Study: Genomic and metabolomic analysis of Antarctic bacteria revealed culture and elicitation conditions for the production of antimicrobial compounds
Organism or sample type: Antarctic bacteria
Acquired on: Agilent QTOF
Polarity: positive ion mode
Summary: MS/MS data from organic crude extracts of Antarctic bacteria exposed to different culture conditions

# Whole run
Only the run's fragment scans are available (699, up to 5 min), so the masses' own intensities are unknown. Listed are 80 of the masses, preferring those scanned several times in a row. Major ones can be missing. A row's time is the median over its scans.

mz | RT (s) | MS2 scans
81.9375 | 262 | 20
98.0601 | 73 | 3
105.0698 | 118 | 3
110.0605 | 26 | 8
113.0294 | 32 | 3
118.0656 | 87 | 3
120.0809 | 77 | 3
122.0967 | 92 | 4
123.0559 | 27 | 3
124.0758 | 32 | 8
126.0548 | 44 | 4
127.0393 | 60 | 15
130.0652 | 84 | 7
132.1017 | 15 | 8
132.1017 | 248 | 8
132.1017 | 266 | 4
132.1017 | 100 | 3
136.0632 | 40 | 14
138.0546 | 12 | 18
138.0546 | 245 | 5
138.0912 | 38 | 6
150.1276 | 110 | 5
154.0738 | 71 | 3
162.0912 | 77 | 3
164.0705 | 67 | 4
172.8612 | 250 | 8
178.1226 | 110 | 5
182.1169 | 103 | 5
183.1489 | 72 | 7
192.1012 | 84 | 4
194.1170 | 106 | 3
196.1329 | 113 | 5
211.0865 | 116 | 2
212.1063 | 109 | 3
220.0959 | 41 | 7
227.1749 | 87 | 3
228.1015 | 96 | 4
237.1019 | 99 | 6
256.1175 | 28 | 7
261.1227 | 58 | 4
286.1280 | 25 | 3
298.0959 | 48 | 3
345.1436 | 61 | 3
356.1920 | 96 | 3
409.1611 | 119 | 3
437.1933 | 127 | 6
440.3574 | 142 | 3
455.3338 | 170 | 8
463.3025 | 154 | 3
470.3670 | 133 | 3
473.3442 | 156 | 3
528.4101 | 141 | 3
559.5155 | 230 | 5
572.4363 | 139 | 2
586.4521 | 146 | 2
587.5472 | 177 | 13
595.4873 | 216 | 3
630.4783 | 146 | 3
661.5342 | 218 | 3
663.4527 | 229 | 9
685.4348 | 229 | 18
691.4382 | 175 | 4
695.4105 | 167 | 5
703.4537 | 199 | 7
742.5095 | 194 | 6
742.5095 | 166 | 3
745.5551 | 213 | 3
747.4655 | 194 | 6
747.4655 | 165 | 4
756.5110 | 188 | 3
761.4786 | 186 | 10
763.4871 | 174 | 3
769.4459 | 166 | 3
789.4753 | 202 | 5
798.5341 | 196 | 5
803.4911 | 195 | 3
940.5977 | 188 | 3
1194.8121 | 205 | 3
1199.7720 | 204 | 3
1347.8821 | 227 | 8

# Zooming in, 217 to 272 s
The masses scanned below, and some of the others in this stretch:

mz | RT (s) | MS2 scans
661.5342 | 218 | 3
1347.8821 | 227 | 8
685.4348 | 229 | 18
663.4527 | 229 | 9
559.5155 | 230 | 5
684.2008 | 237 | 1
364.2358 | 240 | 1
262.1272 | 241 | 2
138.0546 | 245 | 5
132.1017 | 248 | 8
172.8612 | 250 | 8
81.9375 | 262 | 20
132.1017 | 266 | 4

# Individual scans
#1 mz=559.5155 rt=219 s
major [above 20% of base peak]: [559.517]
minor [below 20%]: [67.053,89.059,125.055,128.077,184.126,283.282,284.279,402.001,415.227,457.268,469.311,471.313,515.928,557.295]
The ion is C34H68N2NaO2+. This ion alone may not settle the call.

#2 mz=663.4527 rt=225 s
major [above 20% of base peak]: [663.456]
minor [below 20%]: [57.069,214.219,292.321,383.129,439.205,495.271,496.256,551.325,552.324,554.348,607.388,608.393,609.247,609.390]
Level 3: C42H63O4P | [M+H]+ | Tris(2,4-di-tert-butylphenyl)phosphate or isomer | CC(C)(C)c1ccc(OP(=O)(Oc2ccc(C(C)(C)C)cc2C(C)(C)C)Oc2ccc(C(C)(C)C)cc2C(C)(C)C)c(C(C)(C)C)c1. (Organic acids and derivatives / Organic phosphoric acids and derivatives).
Peaks: m/z 663.456 C42H64O4P+ precursor; m/z 607.388 C38H56O4P+; m/z 551.325 C34H48O4P+; m/z 439.205 C26H32O4P+

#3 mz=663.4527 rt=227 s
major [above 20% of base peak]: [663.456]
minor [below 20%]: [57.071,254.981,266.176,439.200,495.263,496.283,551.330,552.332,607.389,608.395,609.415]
Tentative: Tris(2,4-di-tert-butylphenyl)phosphate (C42H63O4P, [M+H]+), CC(C)(C)c1ccc(OP(=O)(Oc2ccc(C(C)(C)C)cc2C(C)(C)C)Oc2ccc(C(C)(C)C)cc2C(C)(C)C)c(C(C)(C)C)c1, or a close isomer. Belongs to Organic phosphoric acids and derivatives.
Peaks: m/z 663.456 C42H64O4P+ precursor; m/z 607.389 C38H56O4P+; m/z 551.330 C34H48O4P+; m/z 495.263 C30H40O4P+; m/z 439.200 C26H32O4P+

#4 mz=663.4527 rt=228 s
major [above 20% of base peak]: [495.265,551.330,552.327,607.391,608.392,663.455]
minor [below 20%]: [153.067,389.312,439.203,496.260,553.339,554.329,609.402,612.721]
Formula C42H63O4P, ion [M+H]+. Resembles Tris(2,4-di-tert-butylphenyl)phosphate (C(C)(C)(C)c1cc(C(C)(C)C)ccc1OP(=O)(Oc1ccc(C(C)(C)C)cc1C(C)(C)C)Oc1ccc(C(C)(C)C)cc1C(C)(C)C) but not peak for peak; possibly an isomer. Class: Organic acids and derivatives / Organic phosphoric acids and derivatives.
Peaks: m/z 663.455 C42H64O4P+ precursor; m/z 609.402 C38H58O4P+; m/z 607.391 C38H56O4P+; m/z 553.339 C34H50O4P+; m/z 551.330 C34H48O4P+; m/z 495.265 C30H40O4P+; m/z 439.203 C26H32O4P+

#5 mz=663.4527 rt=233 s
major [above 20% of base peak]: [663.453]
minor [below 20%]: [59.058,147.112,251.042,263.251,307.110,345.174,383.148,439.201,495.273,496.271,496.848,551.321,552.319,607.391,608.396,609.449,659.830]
Level 3: C42H63O4P | [M+H]+ | Tris(2,4-di-tert-butylphenyl)phosphate or isomer | CC(C)(C)c1ccc(OP(=O)(Oc2ccc(C(C)(C)C)cc2C(C)(C)C)Oc2ccc(C(C)(C)C)cc2C(C)(C)C)c(C(C)(C)C)c1. Class: Organic acids and derivatives > Organic phosphoric acids and derivatives.
Peaks: m/z 663.453 C42H64O4P+ precursor; m/z 607.391 C38H56O4P+; m/z 439.201 C26H32O4P+

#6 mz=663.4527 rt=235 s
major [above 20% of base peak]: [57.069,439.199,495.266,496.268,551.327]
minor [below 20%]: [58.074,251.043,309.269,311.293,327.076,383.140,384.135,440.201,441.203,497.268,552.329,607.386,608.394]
Level 3: C42H63O4P | [M+H]+ | Tris(2,4-di-tert-butylphenyl)phosphate or isomer | CC(C)(C)c1ccc(OP(=O)(Oc2ccc(C(C)(C)C)cc2C(C)(C)C)Oc2ccc(C(C)(C)C)cc2C(C)(C)C)c(C(C)(C)C)c1. (Organic acids and derivatives / Organic phosphoric acids and derivatives).
Peaks: m/z 551.327 C34H48O4P+; m/z 495.266 C30H40O4P+; m/z 383.140 C22H24O4P+

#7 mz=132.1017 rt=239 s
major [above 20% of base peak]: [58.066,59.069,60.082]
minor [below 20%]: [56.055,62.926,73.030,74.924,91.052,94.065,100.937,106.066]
The ion is C6H14NO2+. Likely class: Organonitrogen compounds.
Peaks: m/z 73.030 C3H5O2+; m/z 60.082 C3H10N+; m/z 58.066 C3H8N+
Chance of each structure for C6H13NO2 [M+H]+: Beta-alanine betaine, C[N+](C)(C)CCC(=O)[O-]: 51%; other: 49%

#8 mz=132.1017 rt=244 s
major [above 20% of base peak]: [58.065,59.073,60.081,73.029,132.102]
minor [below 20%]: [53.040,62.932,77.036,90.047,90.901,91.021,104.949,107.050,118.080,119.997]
The ion is C6H14NO2+. Likely class: Organonitrogen compounds.
Peaks: m/z 132.102 C6H14NO2+ precursor; m/z 73.029 C3H5O2+; m/z 60.081 C3H10N+; m/z 58.065 C3H8N+
Chance of each structure for C6H13NO2 [M+H]+: Beta-alanine betaine, C[N+](C)(C)CCC(=O)[O-]: 52%; other: 48%

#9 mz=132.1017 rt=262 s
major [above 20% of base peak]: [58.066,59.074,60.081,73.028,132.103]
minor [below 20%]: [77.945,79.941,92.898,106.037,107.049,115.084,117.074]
The ion is C6H14NO2+. Likely class: Organonitrogen compounds.
Peaks: m/z 132.103 C6H14NO2+ precursor; m/z 73.028 C3H5O2+; m/z 60.081 C3H10N+; m/z 58.066 C3H8N+
Chance of each structure for C6H13NO2 [M+H]+: Beta-alanine betaine, C[N+](C)(C)CCC(=O)[O-]: 52%; other: 48%

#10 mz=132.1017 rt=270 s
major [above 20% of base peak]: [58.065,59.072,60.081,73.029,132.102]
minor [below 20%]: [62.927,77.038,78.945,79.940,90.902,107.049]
The ion is C6H14NO2+. Likely class: Organonitrogen compounds.
Peaks: m/z 132.102 C6H14NO2+ precursor; m/z 73.029 C3H5O2+; m/z 60.081 C3H10N+; m/z 58.065 C3H8N+
Chance of each structure for C6H13NO2 [M+H]+: Beta-alanine betaine, C[N+](C)(C)CCC(=O)[O-]: 53%; other: 47%

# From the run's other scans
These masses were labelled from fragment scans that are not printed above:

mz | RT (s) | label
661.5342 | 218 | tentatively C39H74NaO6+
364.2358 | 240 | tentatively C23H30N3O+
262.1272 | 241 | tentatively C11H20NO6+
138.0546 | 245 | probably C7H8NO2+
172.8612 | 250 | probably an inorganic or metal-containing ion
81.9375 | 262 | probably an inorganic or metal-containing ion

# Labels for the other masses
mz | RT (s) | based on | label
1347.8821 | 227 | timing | probably [2M+Na]+ of the molecule that gives 663.4527 (tentatively Tris(2,4-di-tert-butylphenyl)phosphate or an isomer), usually a lab contaminant
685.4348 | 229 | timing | probably [M+Na]+ of the molecule that gives 663.4527 (tentatively Tris(2,4-di-tert-butylphenyl)phosphate or an isomer), usually a lab contaminant
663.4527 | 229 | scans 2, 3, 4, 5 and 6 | tentatively Tris(2,4-di-tert-butylphenyl)phosphate or an isomer, C42H63O4P [M+H]+, usually a lab contaminant
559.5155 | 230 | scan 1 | probably C34H68N2NaO2+
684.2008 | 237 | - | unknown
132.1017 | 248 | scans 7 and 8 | C6H14NO2+
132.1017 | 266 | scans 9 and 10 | C6H14NO2+

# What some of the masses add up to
- At 229 s, 3 masses probably come from one molecule, tentatively Tris(2,4-di-tert-butylphenyl)phosphate or an isomer (C42H63O4P), usually a lab contaminant: 663.4527 [M+H]+, 685.4348 [M+Na]+ and 1347.8821 [2M+Na]+.